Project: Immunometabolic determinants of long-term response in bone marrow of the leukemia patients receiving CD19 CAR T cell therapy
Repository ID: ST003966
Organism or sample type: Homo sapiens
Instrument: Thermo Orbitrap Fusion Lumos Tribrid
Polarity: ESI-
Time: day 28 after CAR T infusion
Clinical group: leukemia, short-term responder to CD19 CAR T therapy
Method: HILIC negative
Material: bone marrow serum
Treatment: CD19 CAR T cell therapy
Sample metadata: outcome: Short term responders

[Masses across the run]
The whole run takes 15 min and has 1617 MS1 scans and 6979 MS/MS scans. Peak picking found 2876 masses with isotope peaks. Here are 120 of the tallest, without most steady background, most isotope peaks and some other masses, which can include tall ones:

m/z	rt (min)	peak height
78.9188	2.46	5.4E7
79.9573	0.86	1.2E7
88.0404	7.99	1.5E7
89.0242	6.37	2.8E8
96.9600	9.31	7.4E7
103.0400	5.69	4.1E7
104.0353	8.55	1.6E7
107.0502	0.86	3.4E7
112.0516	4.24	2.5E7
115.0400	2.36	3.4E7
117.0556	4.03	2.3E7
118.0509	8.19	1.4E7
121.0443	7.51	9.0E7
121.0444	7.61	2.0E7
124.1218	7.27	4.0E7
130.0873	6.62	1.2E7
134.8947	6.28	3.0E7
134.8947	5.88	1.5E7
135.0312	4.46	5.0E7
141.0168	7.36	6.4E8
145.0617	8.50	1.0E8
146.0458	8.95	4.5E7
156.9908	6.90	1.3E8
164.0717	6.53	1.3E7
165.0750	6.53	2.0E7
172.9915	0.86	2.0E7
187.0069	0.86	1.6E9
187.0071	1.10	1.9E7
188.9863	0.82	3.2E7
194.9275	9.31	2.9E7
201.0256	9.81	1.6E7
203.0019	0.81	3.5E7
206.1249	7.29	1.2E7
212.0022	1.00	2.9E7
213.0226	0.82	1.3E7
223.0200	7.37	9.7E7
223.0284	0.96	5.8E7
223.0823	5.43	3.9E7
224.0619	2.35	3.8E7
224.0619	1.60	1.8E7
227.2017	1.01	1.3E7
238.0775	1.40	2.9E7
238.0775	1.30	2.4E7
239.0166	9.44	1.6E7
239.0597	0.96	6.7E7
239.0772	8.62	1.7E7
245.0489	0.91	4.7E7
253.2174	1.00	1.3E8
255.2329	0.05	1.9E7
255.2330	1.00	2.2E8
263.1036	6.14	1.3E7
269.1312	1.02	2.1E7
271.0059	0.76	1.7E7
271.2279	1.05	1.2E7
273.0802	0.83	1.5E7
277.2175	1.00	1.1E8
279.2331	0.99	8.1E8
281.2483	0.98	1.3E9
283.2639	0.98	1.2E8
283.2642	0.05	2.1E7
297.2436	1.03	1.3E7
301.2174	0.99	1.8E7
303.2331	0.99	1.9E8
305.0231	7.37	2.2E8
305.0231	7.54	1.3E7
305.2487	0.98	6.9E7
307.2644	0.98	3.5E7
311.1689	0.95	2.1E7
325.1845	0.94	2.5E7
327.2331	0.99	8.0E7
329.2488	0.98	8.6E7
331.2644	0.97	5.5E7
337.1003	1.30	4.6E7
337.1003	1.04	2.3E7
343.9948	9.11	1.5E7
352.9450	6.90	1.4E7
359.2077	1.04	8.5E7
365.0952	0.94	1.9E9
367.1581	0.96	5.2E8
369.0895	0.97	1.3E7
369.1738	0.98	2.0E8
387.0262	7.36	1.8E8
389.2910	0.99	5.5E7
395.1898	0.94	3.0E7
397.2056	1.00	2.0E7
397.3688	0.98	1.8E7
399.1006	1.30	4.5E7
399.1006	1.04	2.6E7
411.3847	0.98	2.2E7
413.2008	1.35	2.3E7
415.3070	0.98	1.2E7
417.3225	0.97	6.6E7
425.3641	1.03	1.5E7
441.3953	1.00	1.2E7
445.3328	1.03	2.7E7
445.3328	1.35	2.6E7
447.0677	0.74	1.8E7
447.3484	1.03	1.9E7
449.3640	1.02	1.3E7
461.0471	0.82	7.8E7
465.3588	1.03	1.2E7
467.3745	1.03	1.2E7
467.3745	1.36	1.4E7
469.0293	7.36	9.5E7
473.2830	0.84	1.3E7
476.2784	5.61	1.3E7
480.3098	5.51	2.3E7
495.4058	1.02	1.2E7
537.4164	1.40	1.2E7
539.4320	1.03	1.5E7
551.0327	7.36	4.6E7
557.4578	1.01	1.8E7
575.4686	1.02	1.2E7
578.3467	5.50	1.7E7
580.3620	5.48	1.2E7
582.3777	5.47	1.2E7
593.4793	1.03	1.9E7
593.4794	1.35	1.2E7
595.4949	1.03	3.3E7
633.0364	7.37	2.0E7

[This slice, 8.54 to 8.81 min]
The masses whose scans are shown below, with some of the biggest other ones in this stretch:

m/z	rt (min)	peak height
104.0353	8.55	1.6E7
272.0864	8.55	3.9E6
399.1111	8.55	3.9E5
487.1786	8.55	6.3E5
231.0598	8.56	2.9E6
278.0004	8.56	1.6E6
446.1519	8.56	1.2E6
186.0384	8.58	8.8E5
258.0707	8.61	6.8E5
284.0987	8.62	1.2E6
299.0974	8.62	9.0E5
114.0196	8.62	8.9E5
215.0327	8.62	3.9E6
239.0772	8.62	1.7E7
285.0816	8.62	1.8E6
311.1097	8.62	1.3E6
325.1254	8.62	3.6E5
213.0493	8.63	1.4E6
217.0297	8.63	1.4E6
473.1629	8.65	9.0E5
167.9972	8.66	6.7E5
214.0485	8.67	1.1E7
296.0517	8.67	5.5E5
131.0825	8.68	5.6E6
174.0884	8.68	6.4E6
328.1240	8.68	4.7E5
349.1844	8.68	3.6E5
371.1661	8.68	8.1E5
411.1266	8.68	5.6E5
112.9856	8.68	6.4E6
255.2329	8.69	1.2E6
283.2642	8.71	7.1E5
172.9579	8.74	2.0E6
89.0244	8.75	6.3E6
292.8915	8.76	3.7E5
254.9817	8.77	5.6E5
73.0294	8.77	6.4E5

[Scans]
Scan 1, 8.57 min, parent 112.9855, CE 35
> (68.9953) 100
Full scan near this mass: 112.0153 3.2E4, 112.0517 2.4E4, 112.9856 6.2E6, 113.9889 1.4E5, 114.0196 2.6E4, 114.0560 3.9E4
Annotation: Tentatively Trifluoroacetic acid, O=C(O)C(F)(F)F or a related isomer (C2HF3O2, [M-H]-). Likely class: Carboxylic acids and derivatives.
Possible structures for C2HF3O2 [M-H]- (probability):
  Trifluoroacetic acid, O=C(O)C(F)(F)F 0.49
  not listed 0.51
Fragment ions:
  68.9953 CF3- (loss of CO2)

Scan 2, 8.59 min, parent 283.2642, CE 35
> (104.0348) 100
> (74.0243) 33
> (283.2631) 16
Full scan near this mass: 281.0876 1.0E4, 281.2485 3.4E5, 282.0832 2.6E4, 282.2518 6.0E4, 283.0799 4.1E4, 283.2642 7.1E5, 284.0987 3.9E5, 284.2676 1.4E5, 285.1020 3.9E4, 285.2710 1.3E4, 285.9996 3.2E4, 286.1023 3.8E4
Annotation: The ion is C18H35O2-. Much of the strong signal is not assigned to this ion.

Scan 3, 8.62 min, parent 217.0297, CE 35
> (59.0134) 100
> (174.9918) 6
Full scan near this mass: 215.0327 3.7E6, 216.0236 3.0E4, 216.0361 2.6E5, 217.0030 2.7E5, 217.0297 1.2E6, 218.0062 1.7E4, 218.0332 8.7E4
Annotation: C5H12O7P-; most likely C5H13O7P as [M-H]-. No structure assigned. What was isolated is the M+2 isotope of that ion.

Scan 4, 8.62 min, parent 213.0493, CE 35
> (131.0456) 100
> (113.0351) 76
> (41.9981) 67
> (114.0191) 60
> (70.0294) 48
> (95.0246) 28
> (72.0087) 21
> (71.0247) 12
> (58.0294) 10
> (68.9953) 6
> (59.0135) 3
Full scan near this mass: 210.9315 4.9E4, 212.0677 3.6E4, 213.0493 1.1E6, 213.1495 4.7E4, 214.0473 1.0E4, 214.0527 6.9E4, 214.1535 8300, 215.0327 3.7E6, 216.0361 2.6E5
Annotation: C6H10N2NaO5-; most likely C5H10N2O3 as [M-H+HCOONa]-. No structure assigned. Another ion of the same compound would help confirm this.
Fragment ions:
  41.9981 CNO-
  58.0294 C2H4NO-
  68.9953 CH2NaO2-
  70.0294 C3H4NO-
  71.0247 C2H3N2O-
  72.0087 C2H2NO2-
  95.0246 C4H3N2O-
  113.0351 C4H5N2O2-
  114.0191 C4H4NO3- (loss of C2H6NNaO2)
  131.0456 C4H7N2O3- (loss of C2H3NaO2)

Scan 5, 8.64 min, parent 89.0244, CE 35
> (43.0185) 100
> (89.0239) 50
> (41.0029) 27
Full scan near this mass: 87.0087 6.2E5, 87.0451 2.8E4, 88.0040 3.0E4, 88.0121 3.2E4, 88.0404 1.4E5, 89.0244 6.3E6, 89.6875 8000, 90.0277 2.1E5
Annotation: The ion is C3H5O3-.
Fragment ions:
  41.0029 C2HO- (loss of CH4O2)
  43.0185 C2H3O- (loss of CH2O2)
  89.0239 C3H5O3- precursor

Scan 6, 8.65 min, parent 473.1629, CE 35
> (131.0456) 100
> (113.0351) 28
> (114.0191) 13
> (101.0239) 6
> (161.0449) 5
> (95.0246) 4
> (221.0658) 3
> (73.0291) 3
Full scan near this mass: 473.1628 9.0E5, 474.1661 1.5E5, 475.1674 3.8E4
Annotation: Small ions: 161.0449 C6H9O5-, 114.0191 C4H4NO3-, 113.0351 C4H5N2O2-, 101.0239 C4H5O3-.

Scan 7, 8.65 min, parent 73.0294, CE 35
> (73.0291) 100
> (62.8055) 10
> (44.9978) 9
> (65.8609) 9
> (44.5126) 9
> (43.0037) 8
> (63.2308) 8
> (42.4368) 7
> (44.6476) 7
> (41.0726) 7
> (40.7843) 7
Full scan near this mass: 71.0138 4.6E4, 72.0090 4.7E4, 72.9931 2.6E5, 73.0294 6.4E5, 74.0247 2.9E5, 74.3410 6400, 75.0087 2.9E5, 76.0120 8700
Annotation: The ion is C3H5O2-. A better scan would help confirm this.

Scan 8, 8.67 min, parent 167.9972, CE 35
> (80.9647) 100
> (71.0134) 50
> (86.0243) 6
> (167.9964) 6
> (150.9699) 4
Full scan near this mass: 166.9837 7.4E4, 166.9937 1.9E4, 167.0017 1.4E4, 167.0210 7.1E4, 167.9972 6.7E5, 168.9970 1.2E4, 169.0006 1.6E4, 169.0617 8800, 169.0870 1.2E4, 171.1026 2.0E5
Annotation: [M-H]- of C3H7NO5S, probably cysteic acid, NC(CS(=O)(=O)O)C(=O)O. Likely class: Carboxylic acids and derivatives.
Possible structures for C3H7NO5S [M-H]- (probability):
  cysteic acid, NC(CS(=O)(=O)O)C(=O)O 0.80
  not listed 0.20
Fragment ions:
  71.0134 C3H3O2- (loss of H3NO3S)
  80.9647 HO3S- (loss of C3H5NO2)
  86.0243 C3H4NO2- (loss of H2O3S)
  167.9964 C3H6NO5S- precursor

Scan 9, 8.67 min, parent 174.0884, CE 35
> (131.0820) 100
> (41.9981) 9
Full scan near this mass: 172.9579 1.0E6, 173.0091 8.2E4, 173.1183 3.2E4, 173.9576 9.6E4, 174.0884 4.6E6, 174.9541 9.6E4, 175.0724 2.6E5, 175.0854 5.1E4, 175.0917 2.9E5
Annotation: [M-H]- of C6H13N3O3, probably Citrulline, NC(=O)NCCCC(N)C(=O)O. Likely class: Carboxylic acids and derivatives.
Possible structures for C6H13N3O3 [M-H]- (probability):
  Citrulline, NC(=O)NCCCC(N)C(=O)O 0.85
  not listed 0.15
Fragment ions:
  41.9981 CNO- cyanate
  131.0820 C5H11N2O2- (loss of HNCO)

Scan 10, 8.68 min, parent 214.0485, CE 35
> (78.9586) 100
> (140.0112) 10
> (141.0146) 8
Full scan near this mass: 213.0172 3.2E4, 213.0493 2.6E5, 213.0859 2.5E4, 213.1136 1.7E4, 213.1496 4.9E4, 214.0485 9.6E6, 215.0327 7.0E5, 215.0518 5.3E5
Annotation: The ion is C5H13NO6P-.
Fragment ions:
  78.9586 O3P-
  140.0112 C2H7NO4P- (loss of C3H6O2)

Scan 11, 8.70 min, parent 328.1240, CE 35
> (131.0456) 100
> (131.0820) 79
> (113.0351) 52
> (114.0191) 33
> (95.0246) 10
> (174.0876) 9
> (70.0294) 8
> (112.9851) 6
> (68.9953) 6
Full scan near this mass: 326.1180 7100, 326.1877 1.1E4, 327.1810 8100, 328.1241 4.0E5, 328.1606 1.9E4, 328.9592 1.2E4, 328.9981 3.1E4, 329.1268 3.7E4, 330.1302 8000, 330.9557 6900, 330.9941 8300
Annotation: Small ions: 174.0876 C6H12N3O3-, 131.0820 C5H11N2O2-, 114.0191 C4H4NO3-, 113.0351 C4H5N2O2-, 95.0246 C4H3N2O-, 70.0294 C3H4NO-.

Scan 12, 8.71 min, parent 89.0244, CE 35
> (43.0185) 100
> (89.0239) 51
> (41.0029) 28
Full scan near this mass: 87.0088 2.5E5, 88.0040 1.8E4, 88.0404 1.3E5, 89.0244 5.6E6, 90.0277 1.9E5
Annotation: The ion is C3H5O3-.
Fragment ions:
  41.0029 C2HO- (loss of CH4O2)
  43.0185 C2H3O- (loss of CH2O2)
  89.0239 C3H5O3- precursor

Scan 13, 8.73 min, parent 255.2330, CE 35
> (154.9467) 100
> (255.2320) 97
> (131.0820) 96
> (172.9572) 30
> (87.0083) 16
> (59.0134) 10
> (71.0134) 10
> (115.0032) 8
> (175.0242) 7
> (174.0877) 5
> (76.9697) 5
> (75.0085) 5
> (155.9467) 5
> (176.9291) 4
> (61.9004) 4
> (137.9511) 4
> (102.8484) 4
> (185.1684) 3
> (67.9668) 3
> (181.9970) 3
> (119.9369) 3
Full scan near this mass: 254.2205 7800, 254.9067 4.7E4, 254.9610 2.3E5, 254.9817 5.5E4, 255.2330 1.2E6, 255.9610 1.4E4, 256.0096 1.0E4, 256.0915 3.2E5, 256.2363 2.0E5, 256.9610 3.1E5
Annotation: The ion is C16H31O2-. A better scan would help confirm this. Much of the strong signal is not assigned to this ion.

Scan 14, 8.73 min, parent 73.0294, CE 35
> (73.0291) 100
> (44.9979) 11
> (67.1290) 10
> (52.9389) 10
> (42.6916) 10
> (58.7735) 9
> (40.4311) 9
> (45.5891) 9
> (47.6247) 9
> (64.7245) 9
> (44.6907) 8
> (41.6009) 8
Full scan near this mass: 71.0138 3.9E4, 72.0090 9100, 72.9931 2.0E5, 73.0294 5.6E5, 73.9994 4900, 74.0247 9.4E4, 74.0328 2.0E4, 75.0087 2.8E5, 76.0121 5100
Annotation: The ion is C3H5O2-. A better scan would help confirm this.

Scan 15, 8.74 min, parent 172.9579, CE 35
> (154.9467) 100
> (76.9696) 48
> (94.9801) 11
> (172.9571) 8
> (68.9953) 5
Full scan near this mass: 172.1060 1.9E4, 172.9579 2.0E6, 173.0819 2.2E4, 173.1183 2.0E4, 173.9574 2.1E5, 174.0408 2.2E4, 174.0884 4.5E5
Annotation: Likely inorganic or metal-containing ion.

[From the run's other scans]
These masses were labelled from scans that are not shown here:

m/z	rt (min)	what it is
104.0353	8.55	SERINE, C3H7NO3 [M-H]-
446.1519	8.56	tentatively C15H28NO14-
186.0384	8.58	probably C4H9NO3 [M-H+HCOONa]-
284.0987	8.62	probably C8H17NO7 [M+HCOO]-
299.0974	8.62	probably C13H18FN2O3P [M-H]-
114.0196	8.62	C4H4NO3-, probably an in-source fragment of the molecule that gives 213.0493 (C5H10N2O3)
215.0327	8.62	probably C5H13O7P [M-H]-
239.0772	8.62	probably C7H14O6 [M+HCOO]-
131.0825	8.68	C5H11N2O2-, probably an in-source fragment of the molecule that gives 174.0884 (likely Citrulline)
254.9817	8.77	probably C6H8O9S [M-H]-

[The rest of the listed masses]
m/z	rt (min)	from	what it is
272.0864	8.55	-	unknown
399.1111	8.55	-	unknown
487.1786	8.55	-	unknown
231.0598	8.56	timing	probably [2M+Na-2H]- of the molecule that gives 104.0353 (SERINE)
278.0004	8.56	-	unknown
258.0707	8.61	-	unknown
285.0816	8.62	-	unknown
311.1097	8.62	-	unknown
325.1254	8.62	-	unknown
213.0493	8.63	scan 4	probably C5H10N2O3 [M-H+HCOONa]-
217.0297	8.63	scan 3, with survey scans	probably an isotope peak of 215.0327
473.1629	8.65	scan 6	unknown
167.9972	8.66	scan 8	likely cysteic acid, C3H7NO5S [M-H]-
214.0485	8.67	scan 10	C5H13NO6P-
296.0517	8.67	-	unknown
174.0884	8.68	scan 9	likely Citrulline, C6H13N3O3 [M-H]-
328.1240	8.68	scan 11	unknown
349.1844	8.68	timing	probably [2M-H]- of the molecule that gives 174.0884 (likely Citrulline)
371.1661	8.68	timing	probably [2M+Na-2H]- of the molecule that gives 174.0884 (likely Citrulline)
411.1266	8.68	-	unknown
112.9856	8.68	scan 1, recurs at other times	tentatively Trifluoroacetic acid or an isomer, C2HF3O2 [M-H]-, usually a lab contaminant (perhaps background, or a peak's tail)
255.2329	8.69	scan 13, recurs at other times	probably C16H31O2- (the spectrum may be mixed) (perhaps background, or a peak's tail)
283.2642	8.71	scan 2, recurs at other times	probably C18H35O2- (the spectrum may be mixed) (perhaps background, or a peak's tail)
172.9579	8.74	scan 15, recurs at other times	probably an inorganic or metal-containing ion (perhaps background, or a peak's tail)
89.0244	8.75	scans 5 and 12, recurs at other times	C3H5O3- (perhaps background, or a peak's tail)
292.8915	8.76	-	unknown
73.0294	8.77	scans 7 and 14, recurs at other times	probably C3H5O2- (perhaps background, or a peak's tail)

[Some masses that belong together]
- At 8.55 min, 2 masses probably come from one molecule, SERINE (C3H7NO3): 104.0353 [M-H]- and 231.0598 [2M+Na-2H]-.
- At 8.63 min, 2 masses probably come from one molecule, C5H10N2O3: 213.0493 [M-H+HCOONa]- and 114.0196 fragment.
- At 8.68 min, 4 masses probably come from one molecule, likely Citrulline (C6H13N3O3): 174.0884 [M-H]-, 349.1844 [2M-H]-, 371.1661 [2M+Na-2H]- and 131.0825 fragment.